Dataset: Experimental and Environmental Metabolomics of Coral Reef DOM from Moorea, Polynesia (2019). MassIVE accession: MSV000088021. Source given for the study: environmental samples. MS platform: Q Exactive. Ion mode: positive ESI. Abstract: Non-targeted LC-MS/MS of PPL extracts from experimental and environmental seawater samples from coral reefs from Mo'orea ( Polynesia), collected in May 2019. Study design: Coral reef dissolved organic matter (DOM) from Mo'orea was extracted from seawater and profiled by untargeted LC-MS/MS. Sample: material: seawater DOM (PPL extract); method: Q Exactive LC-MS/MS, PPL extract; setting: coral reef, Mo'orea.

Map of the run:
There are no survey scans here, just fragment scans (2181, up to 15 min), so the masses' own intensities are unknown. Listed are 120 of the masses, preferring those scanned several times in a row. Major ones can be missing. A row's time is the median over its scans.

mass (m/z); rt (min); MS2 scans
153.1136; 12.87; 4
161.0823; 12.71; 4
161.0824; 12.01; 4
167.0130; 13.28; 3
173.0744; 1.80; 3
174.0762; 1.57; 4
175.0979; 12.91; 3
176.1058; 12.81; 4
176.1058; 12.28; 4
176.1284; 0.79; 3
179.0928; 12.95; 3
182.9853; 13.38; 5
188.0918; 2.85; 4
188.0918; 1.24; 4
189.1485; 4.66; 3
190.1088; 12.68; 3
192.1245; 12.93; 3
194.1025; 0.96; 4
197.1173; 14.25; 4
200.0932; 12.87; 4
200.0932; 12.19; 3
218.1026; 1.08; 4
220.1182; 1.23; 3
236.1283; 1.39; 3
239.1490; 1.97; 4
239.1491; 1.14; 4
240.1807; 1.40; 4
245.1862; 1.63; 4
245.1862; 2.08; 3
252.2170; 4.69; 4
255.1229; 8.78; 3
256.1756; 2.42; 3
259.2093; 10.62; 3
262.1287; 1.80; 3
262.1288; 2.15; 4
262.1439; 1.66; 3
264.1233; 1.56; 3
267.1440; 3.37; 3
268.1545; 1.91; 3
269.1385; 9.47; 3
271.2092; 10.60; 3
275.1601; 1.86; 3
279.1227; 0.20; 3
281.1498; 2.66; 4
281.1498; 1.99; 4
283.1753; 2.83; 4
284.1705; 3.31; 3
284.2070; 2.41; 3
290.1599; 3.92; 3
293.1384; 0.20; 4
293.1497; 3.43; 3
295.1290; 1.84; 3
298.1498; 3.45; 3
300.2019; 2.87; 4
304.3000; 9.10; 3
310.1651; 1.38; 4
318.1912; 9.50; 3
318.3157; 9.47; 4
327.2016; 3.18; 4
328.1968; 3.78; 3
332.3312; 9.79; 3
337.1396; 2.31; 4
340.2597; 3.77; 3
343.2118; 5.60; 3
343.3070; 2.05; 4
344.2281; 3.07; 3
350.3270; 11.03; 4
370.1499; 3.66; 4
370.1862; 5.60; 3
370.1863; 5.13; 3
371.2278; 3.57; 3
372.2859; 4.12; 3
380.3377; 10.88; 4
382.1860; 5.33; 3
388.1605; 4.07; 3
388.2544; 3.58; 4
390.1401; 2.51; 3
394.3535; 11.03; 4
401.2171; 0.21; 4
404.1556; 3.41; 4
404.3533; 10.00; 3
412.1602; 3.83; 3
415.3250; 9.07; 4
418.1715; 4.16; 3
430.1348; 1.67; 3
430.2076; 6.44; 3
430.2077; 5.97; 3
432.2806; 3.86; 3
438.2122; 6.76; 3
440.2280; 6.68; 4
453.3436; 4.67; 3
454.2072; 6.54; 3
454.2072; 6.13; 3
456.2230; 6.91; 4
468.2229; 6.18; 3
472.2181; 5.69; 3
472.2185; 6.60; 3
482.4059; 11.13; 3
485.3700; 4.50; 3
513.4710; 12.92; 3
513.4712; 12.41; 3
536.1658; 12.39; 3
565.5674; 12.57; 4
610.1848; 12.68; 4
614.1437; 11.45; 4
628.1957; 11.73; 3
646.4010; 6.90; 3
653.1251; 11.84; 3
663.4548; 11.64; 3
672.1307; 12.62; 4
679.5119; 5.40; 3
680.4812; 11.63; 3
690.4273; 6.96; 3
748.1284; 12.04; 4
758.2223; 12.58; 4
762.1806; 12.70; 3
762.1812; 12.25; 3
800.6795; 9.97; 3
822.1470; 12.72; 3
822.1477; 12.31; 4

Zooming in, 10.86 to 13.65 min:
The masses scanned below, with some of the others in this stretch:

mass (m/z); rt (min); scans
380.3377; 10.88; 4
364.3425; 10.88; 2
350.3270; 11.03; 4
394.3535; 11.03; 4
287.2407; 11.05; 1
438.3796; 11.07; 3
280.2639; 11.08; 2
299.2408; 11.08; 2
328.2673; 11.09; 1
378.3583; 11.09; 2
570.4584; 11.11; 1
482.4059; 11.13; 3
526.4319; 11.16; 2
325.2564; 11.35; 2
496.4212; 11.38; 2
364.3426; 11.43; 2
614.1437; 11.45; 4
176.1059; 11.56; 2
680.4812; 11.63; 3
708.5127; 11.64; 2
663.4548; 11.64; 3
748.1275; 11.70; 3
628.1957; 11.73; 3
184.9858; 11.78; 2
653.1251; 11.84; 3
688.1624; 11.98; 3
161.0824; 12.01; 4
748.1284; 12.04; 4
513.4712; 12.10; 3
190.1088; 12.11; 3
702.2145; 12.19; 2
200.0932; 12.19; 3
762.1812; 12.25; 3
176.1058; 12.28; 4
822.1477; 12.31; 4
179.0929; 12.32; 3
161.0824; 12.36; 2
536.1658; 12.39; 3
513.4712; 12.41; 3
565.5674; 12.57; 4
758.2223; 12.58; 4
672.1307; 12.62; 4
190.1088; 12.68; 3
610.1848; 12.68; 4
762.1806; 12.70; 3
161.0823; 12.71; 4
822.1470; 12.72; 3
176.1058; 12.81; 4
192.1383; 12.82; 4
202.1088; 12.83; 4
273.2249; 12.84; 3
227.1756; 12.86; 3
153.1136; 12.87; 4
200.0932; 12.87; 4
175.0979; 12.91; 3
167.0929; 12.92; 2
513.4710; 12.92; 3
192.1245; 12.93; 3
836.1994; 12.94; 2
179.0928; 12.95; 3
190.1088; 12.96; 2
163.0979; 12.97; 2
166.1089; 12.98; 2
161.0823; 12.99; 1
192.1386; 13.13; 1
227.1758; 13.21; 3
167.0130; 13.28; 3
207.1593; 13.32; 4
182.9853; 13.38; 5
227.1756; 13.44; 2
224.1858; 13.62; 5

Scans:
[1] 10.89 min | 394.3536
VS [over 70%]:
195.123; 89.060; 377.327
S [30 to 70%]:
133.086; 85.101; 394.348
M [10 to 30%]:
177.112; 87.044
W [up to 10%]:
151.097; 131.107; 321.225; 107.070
C21H48NO5+; most likely C21H44O5 as [M+NH4]+. No structure assigned. Class: Organooxygen compounds.
Peaks: 85.101 = C6H13+ | 87.044 = C4H7O2+ | 107.070 = C4H11O3+ | 131.107 = C7H15O2+ | 151.097 = C6H15O4+ | 195.123 = C8H19O5+ | 377.327 = C21H45O5+ (loss of NH3) | 394.348 = C21H48NO5+ (precursor)
Possible structures for C21H44O5 [M+NH4]+ (probability): 2-[2-[2-(2-tridecoxyethoxy)ethoxy]ethoxy]ethanol, CCCCCCCCCCCCCOCCOCCOCCOCCO (0.39) | 2-[2-[2-[2-(11-methyldodecoxy)ethoxy]ethoxy]ethoxy]ethanol, CC(C)CCCCCCCCCCOCCOCCOCCOCCO (0.11) | CCCCCCCCCC(C)CCOCCOCCOCCOCCO (in silico) (0.03) | other (0.47)

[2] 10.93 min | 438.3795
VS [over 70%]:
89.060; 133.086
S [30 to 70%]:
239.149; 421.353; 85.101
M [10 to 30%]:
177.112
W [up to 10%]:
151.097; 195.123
C23H52NO6+; most likely C23H48O6 as [M+NH4]+. No structure assigned.
Peaks: 85.101 = C6H13+ | 151.097 = C6H15O4+ | 195.123 = C8H19O5+ | 239.149 = C10H23O6+ | 421.353 = C23H49O6+ (loss of NH3)

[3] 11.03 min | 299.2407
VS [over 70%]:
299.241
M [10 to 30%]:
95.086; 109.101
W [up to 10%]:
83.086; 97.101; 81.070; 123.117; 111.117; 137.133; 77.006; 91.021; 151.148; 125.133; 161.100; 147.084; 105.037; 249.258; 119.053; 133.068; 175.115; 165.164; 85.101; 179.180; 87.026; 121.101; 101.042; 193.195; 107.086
C18H35OS+; most likely C18H34OS as [M+H]+. No structure assigned.
Peaks: 77.006 = C2H5OS+ | 81.070 = C6H9+ | 83.086 = C6H11+ | 85.101 = C6H13+ | 87.026 = C4H7S+ | 91.021 = C3H7OS+ | 95.086 = C7H11+ | 97.101 = C7H13+ | 101.042 = C5H9S+ | 105.037 = C4H9OS+ | 107.086 = C8H11+ | 109.101 = C8H13+ | 111.117 = C8H15+ | 119.053 = C5H11OS+ | 121.101 = C9H13+ | 123.117 = C9H15+ | 125.133 = C9H17+ | 133.068 = C6H13OS+ | 137.133 = C10H17+ | 147.084 = C7H15OS+ | 151.148 = C11H19+ | 161.100 = C8H17OS+ | 165.164 = C12H21+ | 175.115 = C9H19OS+ | 179.180 = C13H23+ | 193.195 = C14H25+ | 249.258 = C18H33+ (loss of H2OS) | 299.241 = C18H35OS+ (precursor)

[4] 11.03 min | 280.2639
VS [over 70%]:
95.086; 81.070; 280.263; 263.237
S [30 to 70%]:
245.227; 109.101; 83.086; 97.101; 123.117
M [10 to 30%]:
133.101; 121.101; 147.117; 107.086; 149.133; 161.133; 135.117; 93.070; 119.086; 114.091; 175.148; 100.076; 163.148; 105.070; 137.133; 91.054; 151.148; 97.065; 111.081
Composition C18H34NO+; not identified further.
Peaks: 81.070 = C6H9+ | 83.086 = C6H11+ | 91.054 = C7H7+ | 93.070 = C7H9+ | 95.086 = C7H11+ | 97.065 = C6H9O+ | 97.101 = C7H13+ | 100.076 = C5H10NO+ | 105.070 = C8H9+ | 107.086 = C8H11+ | 109.101 = C8H13+ | 111.081 = C7H11O+ | 114.091 = C6H12NO+ | 119.086 = C9H11+ | 121.101 = C9H13+ | 123.117 = C9H15+ | 133.101 = C10H13+ | 135.117 = C10H15+ | 137.133 = C10H17+ | 147.117 = C11H15+ | 149.133 = C11H17+ | 151.148 = C11H19+ | 163.148 = C12H19+ | 245.227 = C18H29+ (loss of H2O + NH3) | 263.237 = C18H31O+ (loss of NH3) | 280.263 = C18H34NO+ (precursor)

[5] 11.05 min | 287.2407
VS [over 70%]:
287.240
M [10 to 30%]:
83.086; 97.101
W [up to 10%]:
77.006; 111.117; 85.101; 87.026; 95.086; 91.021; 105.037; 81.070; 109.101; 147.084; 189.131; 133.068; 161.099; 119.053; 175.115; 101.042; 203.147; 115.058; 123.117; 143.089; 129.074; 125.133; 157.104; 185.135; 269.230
C17H35OS+; most likely C17H34OS as [M+H]+. No structure assigned.
Peaks: 77.006 = C2H5OS+ | 81.070 = C6H9+ | 83.086 = C6H11+ | 85.101 = C6H13+ | 87.026 = C4H7S+ | 91.021 = C3H7OS+ | 95.086 = C7H11+ | 97.101 = C7H13+ | 101.042 = C5H9S+ | 105.037 = C4H9OS+ | 109.101 = C8H13+ | 111.117 = C8H15+ | 115.058 = C6H11S+ | 119.053 = C5H11OS+ | 123.117 = C9H15+ | 125.133 = C9H17+ | 129.074 = C7H13S+ | 133.068 = C6H13OS+ | 143.089 = C8H15S+ | 147.084 = C7H15OS+ | 157.104 = C9H17S+ | 161.099 = C8H17OS+ | 175.115 = C9H19OS+ | 185.135 = C11H21S+ | 189.131 = C10H21OS+ (loss of C7H14) | 203.147 = C11H23OS+ (loss of C6H12) | 269.230 = C17H33S+ (loss of H2O) | 287.240 = C17H35OS+ (precursor)

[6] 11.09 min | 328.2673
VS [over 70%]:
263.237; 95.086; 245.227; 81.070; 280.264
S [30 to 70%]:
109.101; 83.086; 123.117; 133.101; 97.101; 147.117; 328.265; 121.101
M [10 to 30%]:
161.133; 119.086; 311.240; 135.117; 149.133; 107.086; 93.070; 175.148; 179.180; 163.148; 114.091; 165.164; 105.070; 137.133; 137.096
Composition C19H38NOS+; not identified further. This ion alone may not settle the call.
Peaks: 81.070 = C6H9+ | 83.086 = C6H11+ | 93.070 = C7H9+ | 95.086 = C7H11+ | 97.101 = C7H13+ | 105.070 = C8H9+ | 107.086 = C8H11+ | 109.101 = C8H13+ | 114.091 = C6H12NO+ | 119.086 = C9H11+ | 121.101 = C9H13+ | 123.117 = C9H15+ | 133.101 = C10H13+ | 135.117 = C10H15+ | 137.096 = C9H13O+ | 137.133 = C10H17+ | 147.117 = C11H15+ | 149.133 = C11H17+ | 161.133 = C12H17+ | 163.148 = C12H19+ | 165.164 = C12H21+ | 175.148 = C13H19+ | 179.180 = C13H23+ | 245.227 = C18H29+ | 263.237 = C18H31O+ | 280.264 = C18H34NO+ (loss of CH4S) | 311.240 = C19H35OS+ (loss of NH3) | 328.265 = C19H38NOS+ (precursor)

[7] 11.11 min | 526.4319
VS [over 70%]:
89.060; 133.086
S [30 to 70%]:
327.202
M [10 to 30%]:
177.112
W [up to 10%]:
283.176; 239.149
C27H60NO8+; most likely C27H56O8 as [M+NH4]+. No structure assigned. Class: Organooxygen compounds.
Peaks: 239.149 = C10H23O6+ | 283.176 = C12H27O7+ | 327.202 = C14H31O8+
Possible structures for C27H56O8 [M+NH4]+ (probability): CCCCCCCCCCCCCOCCOCCOCCOCCOCCOCCOCCO (0.19) | CCCCCCCCCCCC(C)OCCOCCOCCOCCOCCOCCOCCO (in silico) (0.10) | other (0.71)

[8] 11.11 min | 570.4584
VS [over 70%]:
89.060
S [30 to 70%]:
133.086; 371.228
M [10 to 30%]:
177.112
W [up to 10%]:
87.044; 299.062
C29H64NO9+; most likely C29H60O9 as [M+NH4]+. No structure assigned.
Peaks: 87.044 = C4H7O2+ | 89.060 = C4H9O2+ | 133.086 = C6H13O3+ | 177.112 = C8H17O4+ | 371.228 = C16H35O9+
Possible structures for C29H60O9 [M+NH4]+ (probability): CCCCCCCCCCCC(C)OCCOCCOCCOCCOCCOCCOCCOCCO (0.26) | CCCCCCCCCCCCCOCCOCCOCCOCCOCCOCCOCCOCCO (0.14) | CCCCCCCCCCC(CC)OCCOCCOCCOCCOCCOCCOCCOCCO (in silico) (0.04) | CCCCCCC(CCCCCC)OCCOCCOCCOCCOCCOCCOCCOCCO (in silico) (0.03) | other (0.53)

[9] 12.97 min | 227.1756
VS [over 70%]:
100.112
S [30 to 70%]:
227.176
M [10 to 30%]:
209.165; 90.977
Composition C12H23N2O2+; not identified further.
Peaks: 100.112 = C6H14N+ | 209.165 = C12H21N2O+ (loss of H2O) | 227.176 = C12H23N2O2+ (precursor)

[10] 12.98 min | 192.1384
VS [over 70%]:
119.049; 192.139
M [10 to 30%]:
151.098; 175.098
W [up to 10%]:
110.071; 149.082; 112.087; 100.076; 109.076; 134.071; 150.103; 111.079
Composition C12H18NO+; not identified further.
Peaks: 100.076 = C5H10NO+ (loss of C7H8) | 119.049 = C8H7O+ (loss of C4H11N) | 192.139 = C12H18NO+ (precursor)

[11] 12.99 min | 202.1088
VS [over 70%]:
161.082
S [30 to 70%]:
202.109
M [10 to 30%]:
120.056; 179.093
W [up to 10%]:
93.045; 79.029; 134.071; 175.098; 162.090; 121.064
Composition C10H12N5+; not identified further.
Peaks: 79.029 = C4H3N2+ | 93.045 = C5H5N2+ | 120.056 = C6H6N3+ (loss of C4H6N2) | 134.071 = C7H8N3+ (loss of C3H4N2) | 161.082 = C8H9N4+ (loss of C2H3N) | 175.098 = C9H11N4+ (loss of HCN) | 202.109 = C10H12N5+ (precursor)

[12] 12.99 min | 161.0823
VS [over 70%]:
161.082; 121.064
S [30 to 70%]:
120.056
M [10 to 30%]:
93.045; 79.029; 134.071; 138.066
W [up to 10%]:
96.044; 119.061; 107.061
Composition C8H9N4+; not identified further.
Peaks: 79.029 = C4H3N2+ (loss of C4H6N2) | 93.045 = C5H5N2+ (loss of C3H4N2) | 107.061 = C6H7N2+ (loss of C2H2N2) | 119.061 = C7H7N2+ (loss of CH2N2) | 120.056 = C6H6N3+ (loss of C2H3N) | 121.064 = C6H7N3+• | 134.071 = C7H8N3+ (loss of HCN) | 161.082 = C8H9N4+ (precursor)

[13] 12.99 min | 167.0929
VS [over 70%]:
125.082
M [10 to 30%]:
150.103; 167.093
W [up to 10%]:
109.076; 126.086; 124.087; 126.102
C7H11N4O+; most likely C7H10N4O as [M+H]+. No structure assigned.
Peaks: 109.076 = C6H9N2+ (loss of CH2N2O) | 124.087 = C6H10N3+ (loss of HNCO) | 125.082 = C5H9N4+ (loss of C2H2O) | 167.093 = C7H11N4O+ (precursor)
Possible structures for C7H10N4O [M+H]+ (probability): CC(=O)Nc1nc(C)nc(C)n1 (in silico) (0.06) | CC(=O)Nc1nnc(C)c(C)n1 (in silico) (0.05) | N-[6-(methylamino)pyrimidin-4-yl]acetamide, CNc1cc(NC(C)=O)ncn1 (0.04) | other (0.85)

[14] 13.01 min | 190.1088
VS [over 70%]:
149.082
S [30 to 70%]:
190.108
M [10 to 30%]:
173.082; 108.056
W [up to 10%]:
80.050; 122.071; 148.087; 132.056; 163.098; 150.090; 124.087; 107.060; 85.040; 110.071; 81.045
Composition C9H12N5+; not identified further.
Peaks: 80.050 = C5H6N+ | 81.045 = C4H5N2+ | 107.060 = C6H7N2+ (loss of C3H5N3) | 108.056 = C5H6N3+ (loss of C4H6N2) | 110.071 = C5H8N3+ (loss of C4H4N2) | 122.071 = C6H8N3+ (loss of C3H4N2) | 124.087 = C6H10N3+ (loss of C3H2N2) | 132.056 = C7H6N3+ (loss of C2H6N2) | 148.087 = C8H10N3+ (loss of CH2N2) | 149.082 = C7H9N4+ (loss of C2H3N) | 163.098 = C8H11N4+ (loss of HCN) | 173.082 = C9H9N4+ (loss of NH3) | 190.108 = C9H12N5+ (precursor)

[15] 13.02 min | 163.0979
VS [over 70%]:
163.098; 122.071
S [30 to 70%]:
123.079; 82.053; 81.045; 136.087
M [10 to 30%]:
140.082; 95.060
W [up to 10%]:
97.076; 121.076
Composition C8H11N4+; not identified further.
Peaks: 81.045 = C4H5N2+ (loss of C4H6N2) | 95.060 = C5H7N2+ (loss of C3H4N2) | 97.076 = C5H9N2+ (loss of C3H2N2) | 121.076 = C7H9N2+ (loss of CH2N2) | 122.071 = C6H8N3+ (loss of C2H3N) | 123.079 = C6H9N3+• | 136.087 = C7H10N3+ (loss of HCN) | 163.098 = C8H11N4+ (precursor)

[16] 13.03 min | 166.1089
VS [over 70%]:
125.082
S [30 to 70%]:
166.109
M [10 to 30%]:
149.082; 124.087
Composition C7H12N5+; not identified further.
Peaks: 124.087 = C6H10N3+ (loss of CH2N2) | 125.082 = C5H9N4+ (loss of C2H3N) | 149.082 = C7H9N4+ (loss of NH3) | 166.109 = C7H12N5+ (precursor)

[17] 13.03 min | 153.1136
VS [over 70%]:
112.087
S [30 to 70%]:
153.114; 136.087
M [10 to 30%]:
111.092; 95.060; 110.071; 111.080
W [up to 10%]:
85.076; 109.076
Composition C7H13N4+; not identified further.
Peaks: 85.076 = C4H9N2+ (loss of C3H4N2) | 95.060 = C5H7N2+ (loss of C2H6N2) | 109.076 = C6H9N2+ (loss of CH4N2) | 110.071 = C5H8N3+ (loss of C2H5N) | 111.092 = C6H11N2+ (loss of CH2N2) | 112.087 = C5H10N3+ (loss of C2H3N) | 136.087 = C7H10N3+ (loss of NH3) | 153.114 = C7H13N4+ (precursor)

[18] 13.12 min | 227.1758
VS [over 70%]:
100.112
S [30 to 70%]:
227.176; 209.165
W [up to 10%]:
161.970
Composition C12H23N2O2+; not identified further.
Peaks: 100.112 = C6H14N+ | 209.165 = C12H21N2O+ (loss of H2O) | 227.176 = C12H23N2O2+ (precursor)

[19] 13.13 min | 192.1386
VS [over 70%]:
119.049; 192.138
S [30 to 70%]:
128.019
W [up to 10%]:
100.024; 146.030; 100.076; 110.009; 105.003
Composition C12H18NO+; not identified further.
Peaks: 100.076 = C5H10NO+ (loss of C7H8) | 119.049 = C8H7O+ (loss of C4H11N) | 192.138 = C12H18NO+ (precursor)

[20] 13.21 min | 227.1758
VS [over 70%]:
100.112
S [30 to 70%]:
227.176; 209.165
Composition C12H23N2O2+; not identified further.
Peaks: 100.112 = C6H14N+ | 209.165 = C12H21N2O+ (loss of H2O) | 227.176 = C12H23N2O2+ (precursor)

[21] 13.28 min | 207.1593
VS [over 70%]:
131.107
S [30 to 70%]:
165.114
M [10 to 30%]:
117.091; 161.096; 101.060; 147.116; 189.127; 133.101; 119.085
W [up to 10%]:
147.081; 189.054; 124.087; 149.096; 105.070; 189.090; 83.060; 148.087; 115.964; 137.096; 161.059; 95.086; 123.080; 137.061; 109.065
C10H23O4+; most likely C10H22O4 as [M+H]+. No structure assigned.
Peaks: 95.086 = C7H11+ | 101.060 = C5H9O2+ | 105.070 = C8H9+ | 109.065 = C7H9O+ | 117.091 = C6H13O2+ (loss of C4H10O2) | 119.085 = C9H11+ | 123.080 = C8H11O+ | 131.107 = C7H15O2+ (loss of C3H8O2) | 137.096 = C9H13O+

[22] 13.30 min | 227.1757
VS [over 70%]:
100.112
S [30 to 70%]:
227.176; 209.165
Composition C12H23N2O2+; not identified further.
Peaks: 100.112 = C6H14N+ | 209.165 = C12H21N2O+ (loss of H2O) | 227.176 = C12H23N2O2+ (precursor)

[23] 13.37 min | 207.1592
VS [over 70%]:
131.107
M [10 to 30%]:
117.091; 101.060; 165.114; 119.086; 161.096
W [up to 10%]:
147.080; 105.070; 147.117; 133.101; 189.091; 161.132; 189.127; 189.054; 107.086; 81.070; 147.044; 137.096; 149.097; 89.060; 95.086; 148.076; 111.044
C10H23O4+; most likely C10H22O4 as [M+H]+. No structure assigned.
Peaks: 81.070 = C6H9+ | 89.060 = C4H9O2+ | 95.086 = C7H11+ | 101.060 = C5H9O2+ | 105.070 = C8H9+ | 107.086 = C8H11+ | 117.091 = C6H13O2+ (loss of C4H10O2) | 119.086 = C9H11+ | 131.107 = C7H15O2+ (loss of C3H8O2) | 137.096 = C9H13O+

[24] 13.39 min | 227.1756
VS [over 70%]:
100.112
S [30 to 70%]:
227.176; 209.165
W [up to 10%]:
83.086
Composition C12H23N2O2+; not identified further.
Peaks: 83.086 = C6H11+ | 100.112 = C6H14N+ | 209.165 = C12H21N2O+ (loss of H2O) | 227.176 = C12H23N2O2+ (precursor)

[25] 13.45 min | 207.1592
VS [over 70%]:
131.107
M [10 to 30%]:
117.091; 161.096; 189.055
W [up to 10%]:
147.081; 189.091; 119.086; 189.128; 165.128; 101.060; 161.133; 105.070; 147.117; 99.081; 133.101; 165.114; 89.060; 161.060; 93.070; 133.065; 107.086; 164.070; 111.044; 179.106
C10H23O4+; most likely C10H22O4 as [M+H]+. No structure assigned. Class: Organooxygen compounds.
Peaks: 89.060 = C4H9O2+ | 93.070 = C7H9+ | 99.081 = C6H11O+ | 101.060 = C5H9O2+ | 105.070 = C8H9+ | 107.086 = C8H11+ | 117.091 = C6H13O2+ (loss of C4H10O2) | 119.086 = C9H11+ | 131.107 = C7H15O2+ (loss of C3H8O2)

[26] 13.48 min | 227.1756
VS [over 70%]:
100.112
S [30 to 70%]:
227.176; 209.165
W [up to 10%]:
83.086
Composition C12H23N2O2+; not identified further.
Peaks: 83.086 = C6H11+ | 100.112 = C6H14N+ | 209.165 = C12H21N2O+ (loss of H2O) | 227.176 = C12H23N2O2+ (precursor)

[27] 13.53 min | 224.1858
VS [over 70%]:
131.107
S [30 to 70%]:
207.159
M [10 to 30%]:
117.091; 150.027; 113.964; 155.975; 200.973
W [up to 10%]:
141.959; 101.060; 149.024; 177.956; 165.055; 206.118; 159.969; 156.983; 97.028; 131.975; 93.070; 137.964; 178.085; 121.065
C10H26NO4+; most likely C10H22O4 as [M+NH4]+. No structure assigned.
Peaks: 93.070 = C7H9+ | 101.060 = C5H9O2+ | 117.091 = C6H13O2+ | 131.107 = C7H15O2+ | 207.159 = C10H23O4+ (loss of NH3)

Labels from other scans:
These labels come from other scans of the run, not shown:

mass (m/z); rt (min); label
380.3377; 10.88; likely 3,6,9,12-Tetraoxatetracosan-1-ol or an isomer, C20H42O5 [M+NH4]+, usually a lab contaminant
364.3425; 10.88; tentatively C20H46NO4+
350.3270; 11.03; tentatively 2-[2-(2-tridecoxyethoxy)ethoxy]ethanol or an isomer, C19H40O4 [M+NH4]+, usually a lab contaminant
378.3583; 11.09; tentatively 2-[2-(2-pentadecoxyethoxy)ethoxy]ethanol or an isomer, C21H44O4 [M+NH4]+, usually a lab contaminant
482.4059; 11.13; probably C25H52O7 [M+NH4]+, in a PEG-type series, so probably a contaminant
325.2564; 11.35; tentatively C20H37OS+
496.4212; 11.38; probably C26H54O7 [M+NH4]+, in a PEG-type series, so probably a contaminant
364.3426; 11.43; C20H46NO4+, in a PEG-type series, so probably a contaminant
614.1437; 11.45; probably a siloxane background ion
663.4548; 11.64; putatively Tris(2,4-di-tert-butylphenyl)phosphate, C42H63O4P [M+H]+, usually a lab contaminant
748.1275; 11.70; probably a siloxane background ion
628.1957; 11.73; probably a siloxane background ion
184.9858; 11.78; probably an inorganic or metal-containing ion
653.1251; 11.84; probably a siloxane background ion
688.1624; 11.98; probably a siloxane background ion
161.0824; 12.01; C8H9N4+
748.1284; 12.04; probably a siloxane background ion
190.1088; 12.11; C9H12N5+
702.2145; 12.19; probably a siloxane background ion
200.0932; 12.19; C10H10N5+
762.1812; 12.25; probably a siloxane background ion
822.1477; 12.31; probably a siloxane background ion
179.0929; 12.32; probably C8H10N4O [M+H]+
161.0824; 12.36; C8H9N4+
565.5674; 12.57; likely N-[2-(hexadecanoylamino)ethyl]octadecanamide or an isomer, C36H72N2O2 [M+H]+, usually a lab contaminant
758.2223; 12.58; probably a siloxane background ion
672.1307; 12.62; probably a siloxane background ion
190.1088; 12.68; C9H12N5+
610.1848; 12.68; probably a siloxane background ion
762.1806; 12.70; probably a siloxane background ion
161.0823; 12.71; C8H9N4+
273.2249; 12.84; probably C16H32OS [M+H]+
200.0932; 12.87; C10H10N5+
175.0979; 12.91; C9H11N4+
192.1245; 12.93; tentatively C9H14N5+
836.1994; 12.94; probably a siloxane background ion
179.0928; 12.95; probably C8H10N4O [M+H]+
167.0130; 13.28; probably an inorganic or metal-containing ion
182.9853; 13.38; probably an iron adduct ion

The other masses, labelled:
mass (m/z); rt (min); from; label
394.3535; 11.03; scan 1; probably C21H44O5 [M+NH4]+, in a PEG-type series, so probably a contaminant
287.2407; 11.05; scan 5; probably C17H34OS [M+H]+
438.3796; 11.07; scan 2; probably C23H48O6 [M+NH4]+, in a PEG-type series, so probably a contaminant
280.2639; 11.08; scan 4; C18H34NO+
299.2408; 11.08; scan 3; probably C18H34OS [M+H]+
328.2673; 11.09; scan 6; probably C19H38NOS+
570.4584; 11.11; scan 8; probably C29H60O9 [M+NH4]+, in a PEG-type series, so probably a contaminant
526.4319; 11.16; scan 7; probably C27H56O8 [M+NH4]+, in a PEG-type series, so probably a contaminant
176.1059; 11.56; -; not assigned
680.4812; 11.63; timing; probably [M+NH4]+ of the molecule that gives 663.4548 (putatively Tris(2,4-di-tert-butylphenyl)phosphate), usually a lab contaminant
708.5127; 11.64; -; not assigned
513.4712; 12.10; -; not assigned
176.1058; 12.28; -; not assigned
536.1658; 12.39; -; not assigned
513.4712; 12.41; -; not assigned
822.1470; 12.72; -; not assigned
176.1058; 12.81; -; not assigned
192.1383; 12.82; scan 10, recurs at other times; C12H18NO+ (perhaps background, or a peak's tail)
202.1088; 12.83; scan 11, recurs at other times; C10H12N5+ (perhaps background, or a peak's tail)
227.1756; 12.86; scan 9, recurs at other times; C12H23N2O2+ (perhaps background, or a peak's tail)
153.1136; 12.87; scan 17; C7H13N4+
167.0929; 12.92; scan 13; probably C7H10N4O [M+H]+
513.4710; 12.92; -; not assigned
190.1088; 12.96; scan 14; C9H12N5+
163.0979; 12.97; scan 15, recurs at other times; C8H11N4+ (perhaps background, or a peak's tail)
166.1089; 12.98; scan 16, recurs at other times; C7H12N5+ (perhaps background, or a peak's tail)
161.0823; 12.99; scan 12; C8H9N4+
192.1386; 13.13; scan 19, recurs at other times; C12H18NO+ (perhaps background, or a peak's tail)
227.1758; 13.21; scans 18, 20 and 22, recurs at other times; C12H23N2O2+ (perhaps background, or a peak's tail)
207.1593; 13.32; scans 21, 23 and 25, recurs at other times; probably C10H22O4 [M+H]+ (perhaps background, or a peak's tail)
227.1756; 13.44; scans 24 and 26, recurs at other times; C12H23N2O2+ (perhaps background, or a peak's tail)
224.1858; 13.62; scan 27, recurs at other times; probably C10H22O4 [M+NH4]+ (perhaps background, or a peak's tail)

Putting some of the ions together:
- At 11.64 min, 2 masses probably come from one molecule, putatively Tris(2,4-di-tert-butylphenyl)phosphate (C42H63O4P), usually a lab contaminant: 663.4548 [M+H]+ and 680.4812 [M+NH4]+.